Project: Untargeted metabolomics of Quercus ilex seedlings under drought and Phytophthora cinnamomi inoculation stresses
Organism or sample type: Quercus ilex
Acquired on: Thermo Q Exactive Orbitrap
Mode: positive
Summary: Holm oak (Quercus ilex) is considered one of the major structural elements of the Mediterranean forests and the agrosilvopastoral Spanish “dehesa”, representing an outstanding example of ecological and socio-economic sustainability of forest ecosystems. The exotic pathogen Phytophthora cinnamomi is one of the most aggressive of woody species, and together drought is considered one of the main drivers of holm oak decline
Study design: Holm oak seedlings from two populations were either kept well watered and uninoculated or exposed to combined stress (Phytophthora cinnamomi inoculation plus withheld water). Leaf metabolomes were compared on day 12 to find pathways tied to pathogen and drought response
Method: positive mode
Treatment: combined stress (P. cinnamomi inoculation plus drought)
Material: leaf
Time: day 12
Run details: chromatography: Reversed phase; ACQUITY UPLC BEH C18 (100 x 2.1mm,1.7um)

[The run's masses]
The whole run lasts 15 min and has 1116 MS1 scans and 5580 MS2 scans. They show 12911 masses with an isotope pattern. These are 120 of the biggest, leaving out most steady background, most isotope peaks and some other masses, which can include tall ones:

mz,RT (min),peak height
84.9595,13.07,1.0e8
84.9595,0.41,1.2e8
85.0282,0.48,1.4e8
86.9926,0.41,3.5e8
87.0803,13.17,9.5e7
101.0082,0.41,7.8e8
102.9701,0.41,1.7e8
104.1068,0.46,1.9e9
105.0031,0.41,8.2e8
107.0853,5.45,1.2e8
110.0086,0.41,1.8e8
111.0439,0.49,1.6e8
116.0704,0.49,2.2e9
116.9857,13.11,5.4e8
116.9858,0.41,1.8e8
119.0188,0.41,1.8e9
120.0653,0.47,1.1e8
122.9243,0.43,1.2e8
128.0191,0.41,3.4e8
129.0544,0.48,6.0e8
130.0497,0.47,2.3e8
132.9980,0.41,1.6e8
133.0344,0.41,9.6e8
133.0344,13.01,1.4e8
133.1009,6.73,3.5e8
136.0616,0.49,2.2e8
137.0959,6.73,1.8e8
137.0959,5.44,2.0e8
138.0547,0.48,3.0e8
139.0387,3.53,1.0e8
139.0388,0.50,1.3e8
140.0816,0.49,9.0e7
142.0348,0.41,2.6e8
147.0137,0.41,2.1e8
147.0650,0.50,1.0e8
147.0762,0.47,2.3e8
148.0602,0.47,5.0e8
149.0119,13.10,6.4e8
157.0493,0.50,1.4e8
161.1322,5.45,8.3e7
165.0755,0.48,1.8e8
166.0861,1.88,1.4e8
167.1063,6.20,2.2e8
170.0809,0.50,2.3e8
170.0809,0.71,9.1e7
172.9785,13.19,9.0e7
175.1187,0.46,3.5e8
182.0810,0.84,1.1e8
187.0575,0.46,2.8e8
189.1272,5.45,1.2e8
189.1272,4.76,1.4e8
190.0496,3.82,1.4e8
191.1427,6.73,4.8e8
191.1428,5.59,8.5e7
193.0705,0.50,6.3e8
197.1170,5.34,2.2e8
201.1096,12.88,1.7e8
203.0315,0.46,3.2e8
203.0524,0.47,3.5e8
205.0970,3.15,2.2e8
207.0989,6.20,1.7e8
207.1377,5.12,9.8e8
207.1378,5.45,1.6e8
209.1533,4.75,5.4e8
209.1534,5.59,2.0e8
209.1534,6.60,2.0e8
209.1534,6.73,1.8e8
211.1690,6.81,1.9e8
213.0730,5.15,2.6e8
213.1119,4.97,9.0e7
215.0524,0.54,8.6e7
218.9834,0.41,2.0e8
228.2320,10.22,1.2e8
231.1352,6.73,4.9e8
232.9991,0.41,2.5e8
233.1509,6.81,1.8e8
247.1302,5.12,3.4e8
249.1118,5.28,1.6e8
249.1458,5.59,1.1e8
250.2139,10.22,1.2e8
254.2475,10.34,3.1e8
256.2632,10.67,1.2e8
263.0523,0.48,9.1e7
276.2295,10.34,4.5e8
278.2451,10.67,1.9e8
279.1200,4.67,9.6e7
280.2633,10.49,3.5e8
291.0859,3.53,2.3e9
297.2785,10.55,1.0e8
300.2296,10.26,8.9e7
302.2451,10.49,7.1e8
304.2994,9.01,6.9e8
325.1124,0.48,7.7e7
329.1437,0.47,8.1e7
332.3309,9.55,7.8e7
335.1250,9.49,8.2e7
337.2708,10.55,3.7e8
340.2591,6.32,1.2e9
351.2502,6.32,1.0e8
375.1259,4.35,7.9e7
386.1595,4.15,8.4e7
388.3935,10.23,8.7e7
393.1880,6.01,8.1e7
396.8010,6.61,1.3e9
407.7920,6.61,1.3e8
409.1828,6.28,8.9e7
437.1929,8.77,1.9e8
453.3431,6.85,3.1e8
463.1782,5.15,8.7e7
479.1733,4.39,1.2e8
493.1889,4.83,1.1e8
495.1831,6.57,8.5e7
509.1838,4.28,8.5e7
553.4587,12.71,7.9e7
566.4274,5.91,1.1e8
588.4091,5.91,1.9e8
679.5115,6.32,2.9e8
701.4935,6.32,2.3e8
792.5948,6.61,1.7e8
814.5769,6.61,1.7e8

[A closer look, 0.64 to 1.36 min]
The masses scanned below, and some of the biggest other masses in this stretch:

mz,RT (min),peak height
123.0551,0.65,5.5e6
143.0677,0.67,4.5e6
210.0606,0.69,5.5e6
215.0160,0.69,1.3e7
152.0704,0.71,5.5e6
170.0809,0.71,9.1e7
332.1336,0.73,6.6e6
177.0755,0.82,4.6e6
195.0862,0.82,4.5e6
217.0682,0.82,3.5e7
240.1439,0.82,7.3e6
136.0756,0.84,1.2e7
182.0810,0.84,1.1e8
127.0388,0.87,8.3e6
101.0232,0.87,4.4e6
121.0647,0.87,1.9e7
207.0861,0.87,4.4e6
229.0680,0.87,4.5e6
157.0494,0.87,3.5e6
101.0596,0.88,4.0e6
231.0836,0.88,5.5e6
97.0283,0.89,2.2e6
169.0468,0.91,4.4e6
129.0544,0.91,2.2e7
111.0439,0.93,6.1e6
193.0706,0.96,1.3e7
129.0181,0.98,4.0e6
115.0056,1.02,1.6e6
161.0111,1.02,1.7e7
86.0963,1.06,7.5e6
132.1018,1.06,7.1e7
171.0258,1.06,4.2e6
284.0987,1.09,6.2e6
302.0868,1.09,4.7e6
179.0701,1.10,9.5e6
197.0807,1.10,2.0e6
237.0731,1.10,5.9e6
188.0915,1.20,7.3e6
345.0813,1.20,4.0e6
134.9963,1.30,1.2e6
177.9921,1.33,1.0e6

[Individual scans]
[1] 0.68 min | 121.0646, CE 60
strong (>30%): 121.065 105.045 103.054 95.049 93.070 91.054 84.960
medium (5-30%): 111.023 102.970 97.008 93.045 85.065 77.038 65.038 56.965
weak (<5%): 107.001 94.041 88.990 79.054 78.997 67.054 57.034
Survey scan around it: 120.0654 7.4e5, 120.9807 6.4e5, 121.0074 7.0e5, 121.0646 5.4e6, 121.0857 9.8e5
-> The ion is C8H9O+. Estimated probability 1.00.
Fragment ions: 57.034: C3H5O+ | 65.038: C5H5+ | 77.038: C6H5+ | 91.054: C7H7+ | 93.070: C7H9+ | 95.049: C6H7O+ | 103.054: C8H7+ | 121.065: C8H9O+ precursor

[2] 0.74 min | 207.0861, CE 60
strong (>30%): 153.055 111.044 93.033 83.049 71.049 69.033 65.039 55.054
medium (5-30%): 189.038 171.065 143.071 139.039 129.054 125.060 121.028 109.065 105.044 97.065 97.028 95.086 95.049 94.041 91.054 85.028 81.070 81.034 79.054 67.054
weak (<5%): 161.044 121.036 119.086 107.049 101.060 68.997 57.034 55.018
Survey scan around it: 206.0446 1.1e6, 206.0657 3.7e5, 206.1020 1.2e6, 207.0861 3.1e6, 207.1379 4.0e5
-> Ion C8H15O6+, likely [M+H]+ of C8H14O6; structure open. Estimated probability 1.00.
Fragment ions: 55.018: C3H3O+ | 55.054: C4H7+ | 57.034: C3H5O+ | 65.039: C5H5+ | 67.054: C5H7+ | 68.997: C3HO2+ | 69.033: C4H5O+ | 71.049: C4H7O+ | 79.054: C6H7+ | 81.034: C5H5O+ | 81.070: C6H9+ | 83.049: C5H7O+ | 85.028: C4H5O2+ | 91.054: C7H7+ | 93.033: C6H5O+ | 94.041: C6H6O+• | 95.049: C6H7O+ | 95.086: C7H11+ | 97.028: C5H5O2+ | 97.065: C6H9O+ | 107.049: C7H7O+ | 109.065: C7H9O+ | 111.044: C6H7O2+ | 121.028: C7H5O2+ | 125.060: C7H9O2+ | 129.054: C6H9O3+ | 139.039: C7H7O3+ | 143.071: C7H11O3+ | 153.055: C8H9O3+ | 171.065: C8H11O4+
Candidates for C8H14O6 [M+H]+, with the chance of each: 40% COC(=O)C1(O)CC(O)C(O)C(O)C1 | 11% 1,3,4-trihydroxy-5-methoxycyclohexane-1-carboxylic acid, COC1CC(O)(C(=O)O)CC(O)C1O | 49% something else

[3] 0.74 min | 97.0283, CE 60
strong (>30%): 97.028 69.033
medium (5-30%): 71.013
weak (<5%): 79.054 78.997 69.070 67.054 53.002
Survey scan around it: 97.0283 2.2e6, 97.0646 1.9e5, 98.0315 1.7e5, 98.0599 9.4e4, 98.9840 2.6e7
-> Ion C5H5O2+, likely [M+H]+ of C5H4O2; structure open. Estimated probability 0.86.
Fragment ions: 53.002: C3HO+ | 69.033: C4H5O+ | 71.013: C3H3O2+ | 97.028: C5H5O2+ precursor
Candidates for C5H4O2 [M+H]+, with the chance of each: 20% 4-Pyrone, O=c1ccocc1 | 5% 2,5-dioxabicyclo[4.1.0]hepta-1(6),3-diene, C1=COC2=C(C2)O1 | 75% something else

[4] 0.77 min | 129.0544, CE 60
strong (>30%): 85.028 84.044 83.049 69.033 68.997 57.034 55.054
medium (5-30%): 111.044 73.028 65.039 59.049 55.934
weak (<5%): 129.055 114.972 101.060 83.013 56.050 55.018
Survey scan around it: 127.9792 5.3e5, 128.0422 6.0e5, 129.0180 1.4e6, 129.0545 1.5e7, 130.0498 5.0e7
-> The ion is C6H9O3+. Possibly formed in the source. Estimated probability 1.00.
Fragment ions: 55.054: C4H7+ | 57.034: C3H5O+ | 59.049: C3H7O+ | 65.039: C5H5+ | 68.997: C3HO2+ | 69.033: C4H5O+ | 73.028: C3H5O2+ | 83.013: C4H3O2+ | 83.049: C5H7O+ | 85.028: C4H5O2+ | 101.060: C5H9O2+ | 111.044: C6H7O2+ | 129.055: C6H9O3+ precursor

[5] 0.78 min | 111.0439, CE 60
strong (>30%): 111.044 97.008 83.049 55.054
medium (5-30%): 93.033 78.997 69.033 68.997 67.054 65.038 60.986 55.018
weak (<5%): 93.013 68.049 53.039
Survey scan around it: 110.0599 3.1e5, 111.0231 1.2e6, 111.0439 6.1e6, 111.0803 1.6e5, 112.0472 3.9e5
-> The ion is C6H7O2+. Possibly formed in the source. Estimated probability 1.00.
Fragment ions: 53.039: C4H5+ | 55.018: C3H3O+ | 55.054: C4H7+ | 65.038: C5H5+ | 67.054: C5H7+ | 68.997: C3HO2+ | 69.033: C4H5O+ | 83.049: C5H7O+ | 93.033: C6H5O+ | 111.044: C6H7O2+ precursor

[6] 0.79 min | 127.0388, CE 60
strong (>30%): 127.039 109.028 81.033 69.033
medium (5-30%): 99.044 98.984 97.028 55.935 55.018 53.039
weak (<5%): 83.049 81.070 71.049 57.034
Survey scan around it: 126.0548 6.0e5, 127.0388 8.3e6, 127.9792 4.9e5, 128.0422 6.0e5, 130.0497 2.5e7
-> The ion is C6H7O3+. Estimated probability 1.00. Class: Organooxygen compounds.
Fragment ions: 53.039: C4H5+ | 55.018: C3H3O+ | 57.034: C3H5O+ | 69.033: C4H5O+ | 71.049: C4H7O+ | 81.033: C5H5O+ | 97.028: C5H5O2+ | 99.044: C5H7O2+ | 109.028: C6H5O2+ | 127.039: C6H7O3+ precursor

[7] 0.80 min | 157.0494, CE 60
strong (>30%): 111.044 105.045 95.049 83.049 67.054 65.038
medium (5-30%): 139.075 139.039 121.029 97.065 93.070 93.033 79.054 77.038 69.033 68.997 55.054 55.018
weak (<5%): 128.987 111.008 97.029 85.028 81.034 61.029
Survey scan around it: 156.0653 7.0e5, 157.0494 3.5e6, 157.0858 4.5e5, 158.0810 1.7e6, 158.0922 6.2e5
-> The ion is C7H9O4+. Possibly formed in the source. Estimated probability 1.00.
Fragment ions: 55.018: C3H3O+ | 55.054: C4H7+ | 65.038: C5H5+ | 67.054: C5H7+ | 68.997: C3HO2+ | 69.033: C4H5O+ | 77.038: C6H5+ | 79.054: C6H7+ | 83.049: C5H7O+ | 85.028: C4H5O2+ | 93.033: C6H5O+ | 95.049: C6H7O+ | 111.008: C5H3O3+ | 111.044: C6H7O2+ | 121.029: C7H5O2+ | 139.039: C7H7O3+

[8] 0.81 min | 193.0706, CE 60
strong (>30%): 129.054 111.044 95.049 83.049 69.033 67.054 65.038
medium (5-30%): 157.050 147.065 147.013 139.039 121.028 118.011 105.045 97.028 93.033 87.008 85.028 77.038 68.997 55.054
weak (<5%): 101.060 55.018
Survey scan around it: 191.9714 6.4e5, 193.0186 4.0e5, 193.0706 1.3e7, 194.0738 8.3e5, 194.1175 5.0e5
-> [M+H]+, C7H12O6, O=C(O)C1(O)CC(O)C(O)C(O)C1, Quinic acid [level 2].
Fragment ions: 55.054: C4H7+ | 65.038: C5H5+ | 67.054: C5H7+ | 68.997: C3HO2+ | 69.033: C4H5O+ | 83.049: C5H7O+ | 85.028: C4H5O2+ | 87.008: C3H3O3+ | 93.033: C6H5O+ | 95.049: C6H7O+ | 97.028: C5H5O2+ | 101.060: C5H9O2+ | 111.044: C6H7O2+ | 121.028: C7H5O2+ | 129.054: C6H9O3+ | 139.039: C7H7O3+ | 147.065: C6H11O4+ | 157.050: C7H9O4+

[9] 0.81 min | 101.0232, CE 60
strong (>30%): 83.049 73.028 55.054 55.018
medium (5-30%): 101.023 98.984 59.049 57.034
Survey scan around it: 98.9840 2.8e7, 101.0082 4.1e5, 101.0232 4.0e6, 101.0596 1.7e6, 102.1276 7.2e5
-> The ion is C4H5O3+. Estimated probability 1.00.
Fragment ions: 55.018: C3H3O+ | 57.034: C3H5O+ | 73.028: C3H5O2+ | 101.023: C4H5O3+ precursor

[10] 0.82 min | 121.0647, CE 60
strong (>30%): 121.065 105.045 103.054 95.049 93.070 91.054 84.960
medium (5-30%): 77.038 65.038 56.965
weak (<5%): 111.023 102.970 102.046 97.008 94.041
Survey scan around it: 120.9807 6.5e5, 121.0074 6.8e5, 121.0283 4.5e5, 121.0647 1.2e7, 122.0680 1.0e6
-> The ion is C8H9O+. Estimated probability 1.00.
Fragment ions: 65.038: C5H5+ | 77.038: C6H5+ | 91.054: C7H7+ | 93.070: C7H9+ | 95.049: C6H7O+ | 103.054: C8H7+ | 121.065: C8H9O+ precursor

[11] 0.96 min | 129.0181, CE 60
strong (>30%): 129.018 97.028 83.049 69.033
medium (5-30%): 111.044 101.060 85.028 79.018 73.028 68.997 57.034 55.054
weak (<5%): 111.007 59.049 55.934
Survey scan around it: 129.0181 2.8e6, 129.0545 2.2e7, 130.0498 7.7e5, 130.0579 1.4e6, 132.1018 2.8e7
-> Ion C5H5O4+, likely [M+H]+ of C5H4O4; structure open. The spectrum may be mixed.

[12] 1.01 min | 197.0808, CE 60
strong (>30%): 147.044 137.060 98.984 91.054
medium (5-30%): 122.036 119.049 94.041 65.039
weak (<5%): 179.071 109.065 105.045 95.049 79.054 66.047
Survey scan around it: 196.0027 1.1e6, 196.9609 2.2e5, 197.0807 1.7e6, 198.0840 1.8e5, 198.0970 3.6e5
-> [M+H]+ of C10H12O4; a weak lead is 4Hydroxy3MEthoxyPhenylPropionic acid, COc1cc(CCC(=O)O)ccc1O or something close to it. Estimated probability 0.62.
Fragment ions: 65.039: C5H5+ | 91.054: C7H7+ | 94.041: C6H6O+• | 119.049: C8H7O+ | 122.036: C7H6O2+• | 137.060: C8H9O2+ | 147.044: C9H7O2+
Candidates for C10H12O4 [M+H]+, with the chance of each: 15% 4Hydroxy3MEthoxyPhenylPropionic acid, COc1cc(CCC(=O)O)ccc1O | 9% COc1cc(CC(=O)CO)ccc1O | 8% 1-(4-hydroxy-3-methoxyphenyl)-2-methoxyethanone, COCC(=O)c1ccc(O)c(OC)c1 | 68% something else

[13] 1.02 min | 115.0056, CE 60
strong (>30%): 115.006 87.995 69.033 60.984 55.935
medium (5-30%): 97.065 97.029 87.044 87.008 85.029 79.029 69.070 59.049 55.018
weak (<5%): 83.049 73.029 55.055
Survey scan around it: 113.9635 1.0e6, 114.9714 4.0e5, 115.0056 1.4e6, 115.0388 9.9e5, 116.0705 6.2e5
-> Tentative composition C4H4ClN2+. Estimated probability 0.74. The spectrum may be mixed.
Fragment ions: 60.984: C2H2Cl+ | 79.029: C4H3N2+ | 87.995: C3H3ClN+ | 115.006: C4H4ClN2+ precursor
Candidates for C4H3ClN2 [M+H]+, with the chance of each: 9% 4-chloropyrimidine, Clc1ccncn1 | 5% 2-chloropyrazine, Clc1cnccn1 | 86% something else

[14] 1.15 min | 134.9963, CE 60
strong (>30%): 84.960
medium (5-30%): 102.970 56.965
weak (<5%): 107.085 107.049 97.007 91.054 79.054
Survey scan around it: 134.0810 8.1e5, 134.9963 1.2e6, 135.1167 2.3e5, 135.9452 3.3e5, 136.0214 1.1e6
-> Likely inorganic or metal-containing ion. Estimated probability 0.80.

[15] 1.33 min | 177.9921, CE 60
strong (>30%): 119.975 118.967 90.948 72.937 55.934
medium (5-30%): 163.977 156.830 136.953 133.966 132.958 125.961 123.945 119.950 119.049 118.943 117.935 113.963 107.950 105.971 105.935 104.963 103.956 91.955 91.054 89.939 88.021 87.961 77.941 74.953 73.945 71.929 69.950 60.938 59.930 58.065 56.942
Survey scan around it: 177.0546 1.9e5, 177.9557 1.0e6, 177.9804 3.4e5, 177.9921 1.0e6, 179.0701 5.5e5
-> Likely inorganic or metal-containing ion. Estimated probability 0.80. The spectrum may be mixed.

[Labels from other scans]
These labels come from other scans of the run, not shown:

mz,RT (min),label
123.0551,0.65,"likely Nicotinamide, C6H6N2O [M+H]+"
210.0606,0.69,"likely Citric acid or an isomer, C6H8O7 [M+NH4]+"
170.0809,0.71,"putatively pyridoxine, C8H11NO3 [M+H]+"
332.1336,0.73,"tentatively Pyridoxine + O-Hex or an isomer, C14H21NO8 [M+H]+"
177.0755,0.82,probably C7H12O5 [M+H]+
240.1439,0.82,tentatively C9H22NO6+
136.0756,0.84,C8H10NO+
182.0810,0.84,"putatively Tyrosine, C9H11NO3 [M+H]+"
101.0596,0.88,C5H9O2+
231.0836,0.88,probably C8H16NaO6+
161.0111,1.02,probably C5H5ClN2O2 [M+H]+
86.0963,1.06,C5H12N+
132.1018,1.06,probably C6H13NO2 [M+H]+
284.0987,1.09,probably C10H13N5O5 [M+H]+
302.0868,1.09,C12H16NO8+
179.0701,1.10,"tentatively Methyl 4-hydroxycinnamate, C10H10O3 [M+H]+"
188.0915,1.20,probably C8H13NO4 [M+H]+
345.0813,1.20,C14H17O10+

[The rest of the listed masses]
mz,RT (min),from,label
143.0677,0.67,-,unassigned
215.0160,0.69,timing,probably [M+Na]+ of the molecule that gives 210.0606 (likely Citric acid or an isomer)
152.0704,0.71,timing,probably [M+H-H2O]+ of the molecule that gives 170.0809 (putatively pyridoxine)
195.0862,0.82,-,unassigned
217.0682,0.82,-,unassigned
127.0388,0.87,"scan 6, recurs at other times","C6H7O3+ (perhaps background, or a peak's tail)"
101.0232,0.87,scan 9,C4H5O3+
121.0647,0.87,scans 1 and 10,C8H9O+
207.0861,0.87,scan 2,probably C8H14O6 [M+H]+
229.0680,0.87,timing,probably [M+Na]+ of the molecule that gives 207.0861 (C8H14O6)
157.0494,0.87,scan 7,C7H9O4+
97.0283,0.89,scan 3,probably C5H4O2 [M+H]+
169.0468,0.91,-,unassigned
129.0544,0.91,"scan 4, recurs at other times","C6H9O3+ (perhaps background, or a peak's tail)"
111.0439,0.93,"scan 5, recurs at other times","C6H7O2+ (perhaps background, or a peak's tail)"
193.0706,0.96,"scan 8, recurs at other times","putatively Quinic acid, C7H12O6 [M+H]+ (perhaps background, or a peak's tail)"
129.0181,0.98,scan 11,probably C5H4O4 [M+H]+ (the spectrum may be mixed)
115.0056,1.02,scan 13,tentatively C4H4ClN2+ (the spectrum may be mixed)
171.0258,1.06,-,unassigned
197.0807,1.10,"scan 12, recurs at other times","tentatively 4Hydroxy3MEthoxyPhenylPropionic acid or an isomer, C10H12O4 [M+H]+ (perhaps background, or a peak's tail)"
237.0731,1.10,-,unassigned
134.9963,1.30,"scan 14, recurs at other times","probably an inorganic or metal-containing ion (perhaps background, or a peak's tail)"
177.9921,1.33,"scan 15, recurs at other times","probably an inorganic or metal-containing ion (perhaps background, or a peak's tail)"

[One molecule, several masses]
- At 0.69 min, 2 masses probably come from one molecule, likely Citric acid or an isomer (C6H8O7): 210.0606 [M+NH4]+ and 215.0160 [M+Na]+.
- At 0.71 min, 2 masses probably come from one molecule, putatively pyridoxine (C8H11NO3): 170.0809 [M+H]+ and 152.0704 [M+H-H2O]+.
- At 0.87 min, 2 masses probably come from one molecule, C8H14O6: 207.0861 [M+H]+ and 229.0680 [M+Na]+.